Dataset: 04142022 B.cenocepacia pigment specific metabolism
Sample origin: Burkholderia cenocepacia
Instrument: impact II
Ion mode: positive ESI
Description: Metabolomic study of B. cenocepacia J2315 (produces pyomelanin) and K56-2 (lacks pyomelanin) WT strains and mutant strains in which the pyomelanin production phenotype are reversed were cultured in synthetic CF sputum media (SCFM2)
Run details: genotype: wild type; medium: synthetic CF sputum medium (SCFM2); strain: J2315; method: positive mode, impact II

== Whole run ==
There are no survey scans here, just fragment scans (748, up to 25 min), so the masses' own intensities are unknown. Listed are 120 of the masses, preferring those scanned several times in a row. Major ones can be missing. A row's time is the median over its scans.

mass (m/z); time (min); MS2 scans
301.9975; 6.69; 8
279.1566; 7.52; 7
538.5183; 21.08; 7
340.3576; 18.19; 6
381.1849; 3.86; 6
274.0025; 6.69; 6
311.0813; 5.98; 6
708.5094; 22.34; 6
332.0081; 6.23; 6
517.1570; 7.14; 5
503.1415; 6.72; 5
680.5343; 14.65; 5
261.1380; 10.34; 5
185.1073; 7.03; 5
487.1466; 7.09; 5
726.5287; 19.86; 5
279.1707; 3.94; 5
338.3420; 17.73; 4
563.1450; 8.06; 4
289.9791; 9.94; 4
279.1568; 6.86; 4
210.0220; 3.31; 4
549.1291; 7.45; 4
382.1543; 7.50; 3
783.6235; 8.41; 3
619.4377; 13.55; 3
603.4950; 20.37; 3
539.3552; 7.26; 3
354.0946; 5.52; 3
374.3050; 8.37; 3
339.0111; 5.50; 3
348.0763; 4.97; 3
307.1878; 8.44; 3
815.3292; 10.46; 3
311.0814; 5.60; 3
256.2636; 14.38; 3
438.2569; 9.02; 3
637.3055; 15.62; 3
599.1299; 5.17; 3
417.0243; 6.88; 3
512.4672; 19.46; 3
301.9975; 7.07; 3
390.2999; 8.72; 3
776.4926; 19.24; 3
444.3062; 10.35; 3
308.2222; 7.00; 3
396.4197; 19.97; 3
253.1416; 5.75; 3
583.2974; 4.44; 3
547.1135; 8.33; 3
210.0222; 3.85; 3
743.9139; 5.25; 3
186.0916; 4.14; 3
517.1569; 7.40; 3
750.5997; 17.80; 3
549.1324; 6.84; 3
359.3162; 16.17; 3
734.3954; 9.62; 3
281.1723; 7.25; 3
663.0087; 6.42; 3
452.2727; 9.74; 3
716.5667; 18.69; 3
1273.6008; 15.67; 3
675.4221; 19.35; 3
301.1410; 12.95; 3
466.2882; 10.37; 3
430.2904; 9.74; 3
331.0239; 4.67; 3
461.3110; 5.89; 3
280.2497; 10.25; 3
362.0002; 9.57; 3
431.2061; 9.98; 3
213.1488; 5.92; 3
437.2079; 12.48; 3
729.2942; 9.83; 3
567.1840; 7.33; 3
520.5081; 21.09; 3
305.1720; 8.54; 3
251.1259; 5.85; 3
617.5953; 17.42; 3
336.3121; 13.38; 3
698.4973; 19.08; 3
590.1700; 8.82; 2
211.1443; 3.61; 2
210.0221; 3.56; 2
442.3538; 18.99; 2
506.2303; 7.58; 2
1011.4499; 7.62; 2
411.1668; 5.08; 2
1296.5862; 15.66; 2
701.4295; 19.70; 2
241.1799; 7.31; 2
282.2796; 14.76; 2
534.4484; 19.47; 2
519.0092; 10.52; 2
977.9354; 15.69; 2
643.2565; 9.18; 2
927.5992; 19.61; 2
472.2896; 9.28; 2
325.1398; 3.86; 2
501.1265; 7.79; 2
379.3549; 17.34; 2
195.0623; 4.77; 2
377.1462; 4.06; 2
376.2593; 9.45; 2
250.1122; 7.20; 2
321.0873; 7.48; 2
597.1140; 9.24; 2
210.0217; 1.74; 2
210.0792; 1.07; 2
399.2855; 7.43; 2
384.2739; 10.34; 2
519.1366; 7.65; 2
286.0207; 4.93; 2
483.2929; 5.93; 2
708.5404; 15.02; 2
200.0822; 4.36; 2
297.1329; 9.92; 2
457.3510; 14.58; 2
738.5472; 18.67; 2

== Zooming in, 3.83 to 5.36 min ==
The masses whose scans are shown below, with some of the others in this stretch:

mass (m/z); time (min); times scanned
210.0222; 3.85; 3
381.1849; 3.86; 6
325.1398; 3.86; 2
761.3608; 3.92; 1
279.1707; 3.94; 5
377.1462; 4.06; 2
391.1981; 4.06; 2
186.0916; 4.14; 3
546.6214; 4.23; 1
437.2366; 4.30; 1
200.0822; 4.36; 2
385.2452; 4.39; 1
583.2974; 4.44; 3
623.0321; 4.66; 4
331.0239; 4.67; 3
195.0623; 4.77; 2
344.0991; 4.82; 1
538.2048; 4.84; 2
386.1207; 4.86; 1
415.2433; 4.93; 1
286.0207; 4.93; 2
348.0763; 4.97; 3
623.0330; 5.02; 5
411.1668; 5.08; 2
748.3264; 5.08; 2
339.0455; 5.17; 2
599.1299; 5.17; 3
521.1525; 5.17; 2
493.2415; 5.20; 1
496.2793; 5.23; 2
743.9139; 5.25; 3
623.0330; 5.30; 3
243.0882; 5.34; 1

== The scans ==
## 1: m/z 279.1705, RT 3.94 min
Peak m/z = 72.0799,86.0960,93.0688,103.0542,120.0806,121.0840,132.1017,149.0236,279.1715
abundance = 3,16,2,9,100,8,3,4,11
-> Tentatively H-Phe-Leu-OH, CC(C)CC(NC(=O)C(N)Cc1ccccc1)C(=O)O or a related isomer (C15H22N2O3, [M+H]+). Likely class: Carboxylic acids and derivatives.
Fragment ions:
  86.0960 = C5H12N+
  103.0542 = C8H7+
  120.0806 = C8H10N+
  279.1715 = C15H23N2O3+ precursor

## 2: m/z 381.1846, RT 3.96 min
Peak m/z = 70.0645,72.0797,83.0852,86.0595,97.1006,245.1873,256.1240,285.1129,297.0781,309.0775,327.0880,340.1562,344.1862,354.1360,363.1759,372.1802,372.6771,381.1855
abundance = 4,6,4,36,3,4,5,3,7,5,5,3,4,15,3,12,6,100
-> Low-mass fragments fit 97.1006 C7H13+, 86.0595 C4H8NO+, 83.0852 C6H11+, 72.0797 C4H10N+, 70.0645 C4H8N+.

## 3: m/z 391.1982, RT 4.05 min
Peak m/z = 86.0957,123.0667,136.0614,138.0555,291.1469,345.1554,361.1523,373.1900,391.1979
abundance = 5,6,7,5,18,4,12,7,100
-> Ion C19H27N4O5+, likely [M+H]+ of C19H26N4O5; structure open.
Fragment ions:
  86.0957 = C5H12N+
  123.0667 = C5H7N4+
  138.0555 = C7H8NO2+
  291.1469 = C16H21NO4+•
  345.1554 = C17H21N4O4+
  391.1979 = C19H27N4O5+ precursor
Chance of each structure for C19H26N4O5 [M+H]+:
  COc1cc2c(N(C)C)nc(N3CCC(C(=O)O)CC3)nc2c(OC)c1OC, p=0.06
  COc1cc(Cc2cnc(NCCCCC(=O)O)nc2N)cc(OC)c1OC (in silico), p=0.04
  COc1cc(Cc2cnc(N)nc2N)cc(OCCCCCC(=O)O)c1OC, p=0.03
  not listed, p=0.87

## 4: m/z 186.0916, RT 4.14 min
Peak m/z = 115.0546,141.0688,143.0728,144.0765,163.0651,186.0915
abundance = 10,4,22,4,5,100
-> Ion C12H12NO+, likely [M+H]+ of C12H11NO; structure open.
Fragment ions:
  115.0546 = C9H7+
  141.0688 = C11H9+
  143.0728 = C10H9N+•
  186.0915 = C12H12NO+ precursor

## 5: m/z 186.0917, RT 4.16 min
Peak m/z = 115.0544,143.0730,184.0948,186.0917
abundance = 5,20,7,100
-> Ion C12H12NO+, likely [M+H]+ of C12H11NO; structure open.
Fragment ions:
  115.0544 = C9H7+
  143.0730 = C10H9N+•
  186.0917 = C12H12NO+ precursor
Chance of each structure for C12H11NO [M+H]+:
  Pirfenidone, Cc1ccc(=O)n(-c2ccccc2)c1, p=0.13
  not listed, p=0.87

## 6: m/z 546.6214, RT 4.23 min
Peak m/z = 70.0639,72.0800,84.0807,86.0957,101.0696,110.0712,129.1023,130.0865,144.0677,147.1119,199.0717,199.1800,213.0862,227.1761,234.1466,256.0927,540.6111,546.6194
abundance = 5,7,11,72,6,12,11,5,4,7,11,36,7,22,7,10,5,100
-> Low-mass fragments fit 147.1119 C6H15N2O2+, 130.0865 C6H12NO2+, 129.1023 C6H13N2O+, 86.0957 C5H12N+, 84.0807 C5H10N+, 72.0800 C4H10N+.

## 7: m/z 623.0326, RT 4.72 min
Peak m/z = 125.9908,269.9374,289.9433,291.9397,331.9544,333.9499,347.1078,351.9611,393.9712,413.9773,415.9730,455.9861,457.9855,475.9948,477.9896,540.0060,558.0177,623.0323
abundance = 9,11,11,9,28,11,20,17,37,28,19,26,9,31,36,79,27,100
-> No confident match or formula.

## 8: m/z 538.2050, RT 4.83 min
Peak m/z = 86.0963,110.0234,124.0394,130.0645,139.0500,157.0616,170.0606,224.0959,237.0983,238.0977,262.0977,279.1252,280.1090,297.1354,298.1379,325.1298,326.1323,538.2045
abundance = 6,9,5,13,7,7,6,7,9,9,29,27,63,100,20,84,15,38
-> Low-mass fragments fit 130.0645 C9H8N+, 124.0394 C6H6NO2+, 110.0234 C5H4NO2+, 86.0963 C5H12N+.

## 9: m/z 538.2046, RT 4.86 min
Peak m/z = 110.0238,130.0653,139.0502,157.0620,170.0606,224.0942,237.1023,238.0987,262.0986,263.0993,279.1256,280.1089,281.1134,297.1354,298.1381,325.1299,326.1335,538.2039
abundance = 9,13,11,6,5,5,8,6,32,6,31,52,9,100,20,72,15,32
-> Low-mass fragments fit 130.0653 C9H8N+, 110.0238 C5H4NO2+.

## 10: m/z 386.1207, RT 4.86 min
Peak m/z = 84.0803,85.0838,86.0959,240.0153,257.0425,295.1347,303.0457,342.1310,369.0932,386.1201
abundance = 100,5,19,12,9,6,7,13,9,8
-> Precursor loses CO2 to 342.1310. Low-mass fragments fit 86.0959 C5H12N+, 84.0803 C5H10N+.

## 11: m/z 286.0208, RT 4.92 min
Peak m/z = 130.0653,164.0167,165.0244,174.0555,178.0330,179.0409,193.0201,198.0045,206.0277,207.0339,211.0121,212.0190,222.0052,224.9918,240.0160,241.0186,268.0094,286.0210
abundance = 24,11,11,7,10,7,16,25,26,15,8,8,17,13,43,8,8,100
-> Ion C11H12NO4S2+, likely [M+H]+ of C11H11NO4S2; structure open.
Fragment ions:
  130.0653 = C9H8N+
  164.0167 = C8H6NOS+
  165.0244 = C8H7NOS+•
  174.0555 = C10H8NO2+
  198.0045 = C8H8NOS2+
  206.0277 = C10H8NO2S+
  207.0339 = C10H9NO2S+•
  211.0121 = C9H9NOS2+•
  212.0190 = C9H10NOS2+
  224.9918 = C9H7NO2S2+•
  268.0094 = C11H10NO3S2+
  286.0210 = C11H12NO4S2+ precursor

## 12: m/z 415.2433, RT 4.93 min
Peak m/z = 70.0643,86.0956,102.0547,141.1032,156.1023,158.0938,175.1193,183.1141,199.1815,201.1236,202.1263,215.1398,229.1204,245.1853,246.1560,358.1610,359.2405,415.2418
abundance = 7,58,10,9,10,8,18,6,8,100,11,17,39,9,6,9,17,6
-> Low-mass fragments fit 156.1023 C8H14NO2+, 102.0547 C4H8NO2+, 86.0956 C5H12N+, 70.0643 C4H8N+.

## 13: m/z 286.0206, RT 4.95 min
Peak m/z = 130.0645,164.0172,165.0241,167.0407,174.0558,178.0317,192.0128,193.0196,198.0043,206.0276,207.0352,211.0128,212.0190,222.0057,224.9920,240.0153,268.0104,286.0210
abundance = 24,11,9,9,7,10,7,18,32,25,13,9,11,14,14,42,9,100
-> Ion C11H12NO4S2+, likely [M+H]+ of C11H11NO4S2; structure open.
Fragment ions:
  130.0645 = C9H8N+
  165.0241 = C8H7NOS+•
  178.0317 = C9H8NOS+
  193.0196 = C9H7NO2S+•
  198.0043 = C8H8NOS2+
  206.0276 = C10H8NO2S+
  207.0352 = C10H9NO2S+•
  212.0190 = C9H10NOS2+
  224.9920 = C9H7NO2S2+•
  240.0153 = C10H10NO2S2+
  268.0104 = C11H10NO3S2+
  286.0210 = C11H12NO4S2+ precursor

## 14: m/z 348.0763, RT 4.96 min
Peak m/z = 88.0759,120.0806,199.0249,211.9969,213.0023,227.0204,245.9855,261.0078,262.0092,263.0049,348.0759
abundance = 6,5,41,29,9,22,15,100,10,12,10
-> Ion formula probably C14H22NO3S3+.
Fragment ions:
  88.0759 = C4H10NO+
  120.0806 = C8H10N+
  199.0249 = C9H11OS2+
  261.0078 = C10H13O2S3+
  348.0759 = C14H22NO3S3+ precursor

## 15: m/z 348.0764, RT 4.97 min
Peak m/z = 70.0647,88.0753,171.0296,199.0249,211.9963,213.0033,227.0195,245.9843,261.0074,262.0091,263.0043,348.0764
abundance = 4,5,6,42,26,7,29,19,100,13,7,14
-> Ion formula probably C14H22NO3S3+.
Fragment ions:
  88.0753 = C4H10NO+
  171.0296 = C8H11S2+
  199.0249 = C9H11OS2+
  211.9963 = C9H8O2S2+•
  213.0033 = C9H9O2S2+
  227.0195 = C10H11O2S2+
  245.9843 = C9H10O2S3+•
  261.0074 = C10H13O2S3+
  348.0764 = C14H22NO3S3+ precursor

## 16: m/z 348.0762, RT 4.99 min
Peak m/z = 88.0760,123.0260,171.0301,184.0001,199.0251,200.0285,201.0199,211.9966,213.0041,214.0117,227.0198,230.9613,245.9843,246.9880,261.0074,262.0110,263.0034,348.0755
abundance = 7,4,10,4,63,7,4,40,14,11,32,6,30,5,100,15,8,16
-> Ion formula probably C14H22NO3S3+.
Fragment ions:
  88.0760 = C4H10NO+
  123.0260 = C7H7S+
  171.0301 = C8H11S2+
  199.0251 = C9H11OS2+
  211.9966 = C9H8O2S2+•
  213.0041 = C9H9O2S2+
  214.0117 = C9H10O2S2+•
  227.0198 = C10H11O2S2+
  245.9843 = C9H10O2S3+•
  261.0074 = C10H13O2S3+
  348.0755 = C14H22NO3S3+ precursor

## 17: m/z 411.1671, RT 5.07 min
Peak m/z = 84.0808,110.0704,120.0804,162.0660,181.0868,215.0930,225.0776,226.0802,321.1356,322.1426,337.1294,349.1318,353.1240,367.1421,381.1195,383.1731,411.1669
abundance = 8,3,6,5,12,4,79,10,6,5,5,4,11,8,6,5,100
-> Low-mass fragments fit 120.0804 C8H10N+, 84.0808 C5H10N+.

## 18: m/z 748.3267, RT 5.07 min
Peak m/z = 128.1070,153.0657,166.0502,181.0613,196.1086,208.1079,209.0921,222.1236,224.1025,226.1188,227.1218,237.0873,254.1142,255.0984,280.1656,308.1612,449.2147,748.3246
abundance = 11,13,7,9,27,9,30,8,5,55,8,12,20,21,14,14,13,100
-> Low-mass fragments fit 128.1070 C7H14NO+.

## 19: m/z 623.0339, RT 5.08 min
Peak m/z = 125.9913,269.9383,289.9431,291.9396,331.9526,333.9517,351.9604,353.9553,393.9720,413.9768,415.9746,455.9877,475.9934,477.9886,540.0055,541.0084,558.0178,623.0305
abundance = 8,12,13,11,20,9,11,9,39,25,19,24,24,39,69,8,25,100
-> Unassigned.

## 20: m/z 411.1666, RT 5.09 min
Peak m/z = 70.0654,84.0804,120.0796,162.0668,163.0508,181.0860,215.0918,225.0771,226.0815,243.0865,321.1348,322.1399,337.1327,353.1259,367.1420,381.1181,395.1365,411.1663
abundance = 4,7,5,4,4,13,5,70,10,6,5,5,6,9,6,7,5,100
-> Low-mass fragments fit 120.0796 C8H10N+, 84.0804 C5H10N+, 70.0654 C4H8N+.

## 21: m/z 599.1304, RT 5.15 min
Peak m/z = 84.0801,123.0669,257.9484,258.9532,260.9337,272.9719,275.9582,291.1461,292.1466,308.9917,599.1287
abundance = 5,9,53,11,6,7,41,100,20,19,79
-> Low-mass fragments fit 84.0801 C5H10N+. Ranked ion formulas (unconfirmed): C22H28N2NaO16+, score 0.16.

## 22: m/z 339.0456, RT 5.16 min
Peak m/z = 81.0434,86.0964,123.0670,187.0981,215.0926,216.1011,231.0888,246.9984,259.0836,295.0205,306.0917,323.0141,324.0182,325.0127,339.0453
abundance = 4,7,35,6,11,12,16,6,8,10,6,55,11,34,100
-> [M+H]+ of C13H15BrN4O2, probably Brodimoprim, COc1cc(Cc2cnc(N)nc2N)cc(OC)c1Br. Likely class: Phenol ethers.
Fragment ions:
  86.0964 = C5H12N+
  123.0670 = C5H7N4+ (piece *Cc1cnc(N)nc1N)
  187.0981 = C10H11N4+
  215.0926 = C11H11N4O+
  246.9984 = C12H10BrN+•
  323.0141 = C12H12BrN4O2+
  339.0453 = C13H16BrN4O2+ precursor
Chance of each structure for C13H15BrN4O2 [M+H]+:
  Brodimoprim, COc1cc(Cc2cnc(N)nc2N)cc(OC)c1Br, p=0.77
  COc1cc(Cc2cnc(N)nc2N)cc(Br)c1OC, p=0.12
  not listed, p=0.11

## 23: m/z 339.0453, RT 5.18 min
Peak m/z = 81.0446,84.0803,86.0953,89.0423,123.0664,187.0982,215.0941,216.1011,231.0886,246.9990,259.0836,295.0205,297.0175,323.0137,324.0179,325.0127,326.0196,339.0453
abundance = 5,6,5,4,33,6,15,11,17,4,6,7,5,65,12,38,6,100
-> [M+H]+ of C13H15BrN4O2, probably Brodimoprim, COc1cc(Cc2cnc(N)nc2N)cc(OC)c1Br. Likely class: Phenol ethers.
Fragment ions:
  81.0446 = C4H5N2+
  84.0803 = C5H10N+
  86.0953 = C5H12N+
  123.0664 = C5H7N4+ (piece *Cc1cnc(N)nc1N)
  187.0982 = C10H11N4+
  323.0137 = C12H12BrN4O2+
  339.0453 = C13H16BrN4O2+ precursor
Chance of each structure for C13H15BrN4O2 [M+H]+:
  Brodimoprim, COc1cc(Cc2cnc(N)nc2N)cc(OC)c1Br, p=0.78
  COc1cc(Cc2cnc(N)nc2N)cc(Br)c1OC, p=0.12
  not listed, p=0.10

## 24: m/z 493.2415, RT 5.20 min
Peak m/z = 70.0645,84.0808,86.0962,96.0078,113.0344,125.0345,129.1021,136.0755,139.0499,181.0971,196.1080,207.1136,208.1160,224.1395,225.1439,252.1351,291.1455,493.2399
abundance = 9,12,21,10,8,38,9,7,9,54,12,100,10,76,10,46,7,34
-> Ion formula probably C22H33N6O7+.
Fragment ions:
  70.0645 = C4H8N+
  84.0808 = C5H10N+
  86.0962 = C5H12N+
  96.0078 = C4H2NO2+
  113.0344 = C4H5N2O2+
  125.0345 = C5H5N2O2+
  129.1021 = C6H13N2O+
  136.0755 = C8H10NO+
  139.0499 = C6H7N2O2+
  181.0971 = C9H13N2O2+
  196.1080 = C9H14N3O2+
  224.1395 = C11H18N3O2+
  493.2399 = C22H33N6O7+ precursor

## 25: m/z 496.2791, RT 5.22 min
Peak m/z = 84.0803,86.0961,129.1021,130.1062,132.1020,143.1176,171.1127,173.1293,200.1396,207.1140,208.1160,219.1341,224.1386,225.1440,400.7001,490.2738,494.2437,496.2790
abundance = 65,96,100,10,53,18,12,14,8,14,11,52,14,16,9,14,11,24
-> Low-mass fragments fit 132.1020 C6H14NO2+, 129.1021 C6H13N2O+, 86.0961 C5H12N+, 84.0803 C5H10N+.

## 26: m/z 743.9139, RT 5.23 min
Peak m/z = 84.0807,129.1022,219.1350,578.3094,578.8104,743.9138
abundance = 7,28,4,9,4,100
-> Low-mass fragments fit 129.1022 C6H13N2O+, 84.0807 C5H10N+.

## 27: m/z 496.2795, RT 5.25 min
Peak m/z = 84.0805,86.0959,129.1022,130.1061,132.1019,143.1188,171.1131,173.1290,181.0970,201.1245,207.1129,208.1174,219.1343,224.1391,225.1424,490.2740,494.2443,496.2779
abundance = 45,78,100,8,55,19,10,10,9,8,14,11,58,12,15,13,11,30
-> Low-mass fragments fit 132.1019 C6H14NO2+, 129.1022 C6H13N2O+, 86.0959 C5H12N+, 84.0805 C5H10N+.

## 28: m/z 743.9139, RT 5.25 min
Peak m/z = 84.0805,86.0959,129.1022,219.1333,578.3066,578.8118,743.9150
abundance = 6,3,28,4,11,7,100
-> Low-mass fragments fit 129.1022 C6H13N2O+, 86.0959 C5H12N+, 84.0805 C5H10N+.

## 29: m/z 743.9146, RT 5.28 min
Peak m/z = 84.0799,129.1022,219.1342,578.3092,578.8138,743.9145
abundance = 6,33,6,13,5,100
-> Low-mass fragments fit 129.1022 C6H13N2O+, 84.0799 C5H10N+.

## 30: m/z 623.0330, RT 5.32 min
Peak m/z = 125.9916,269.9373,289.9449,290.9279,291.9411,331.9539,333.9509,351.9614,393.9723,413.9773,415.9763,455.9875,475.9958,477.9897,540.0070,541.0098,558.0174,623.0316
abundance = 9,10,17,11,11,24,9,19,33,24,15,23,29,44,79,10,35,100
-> No confident match or formula.

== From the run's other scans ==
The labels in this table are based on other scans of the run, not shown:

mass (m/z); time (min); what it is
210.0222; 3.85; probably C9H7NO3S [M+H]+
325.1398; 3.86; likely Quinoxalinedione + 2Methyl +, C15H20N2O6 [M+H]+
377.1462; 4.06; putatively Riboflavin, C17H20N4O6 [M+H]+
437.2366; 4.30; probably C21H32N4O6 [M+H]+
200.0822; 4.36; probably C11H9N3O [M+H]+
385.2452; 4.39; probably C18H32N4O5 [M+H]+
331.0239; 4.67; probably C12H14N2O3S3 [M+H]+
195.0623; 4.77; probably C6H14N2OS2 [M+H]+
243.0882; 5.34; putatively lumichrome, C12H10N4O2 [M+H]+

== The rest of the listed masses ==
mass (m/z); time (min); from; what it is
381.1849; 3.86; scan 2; not assigned
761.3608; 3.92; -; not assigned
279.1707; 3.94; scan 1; tentatively H-Phe-Leu-OH or an isomer, C15H22N2O3 [M+H]+
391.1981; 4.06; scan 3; probably C19H26N4O5 [M+H]+
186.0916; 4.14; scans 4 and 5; probably C12H11NO [M+H]+
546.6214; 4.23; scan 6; not assigned
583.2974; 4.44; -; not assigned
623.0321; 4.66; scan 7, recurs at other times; not assigned (perhaps background, or a peak's tail)
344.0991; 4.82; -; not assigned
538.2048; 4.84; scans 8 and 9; not assigned
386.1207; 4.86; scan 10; not assigned
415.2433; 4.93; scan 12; not assigned
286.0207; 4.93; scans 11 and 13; probably C11H11NO4S2 [M+H]+
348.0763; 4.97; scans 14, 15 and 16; tentatively C14H22NO3S3+
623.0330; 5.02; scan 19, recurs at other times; not assigned (perhaps background, or a peak's tail)
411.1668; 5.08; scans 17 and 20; not assigned
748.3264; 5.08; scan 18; not assigned
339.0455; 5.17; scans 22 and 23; likely Brodimoprim, C13H15BrN4O2 [M+H]+
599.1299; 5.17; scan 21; not assigned
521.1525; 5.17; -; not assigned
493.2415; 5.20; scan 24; tentatively C22H33N6O7+
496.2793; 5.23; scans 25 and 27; not assigned
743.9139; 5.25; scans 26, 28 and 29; not assigned
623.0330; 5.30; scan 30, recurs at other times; not assigned (perhaps background, or a peak's tail)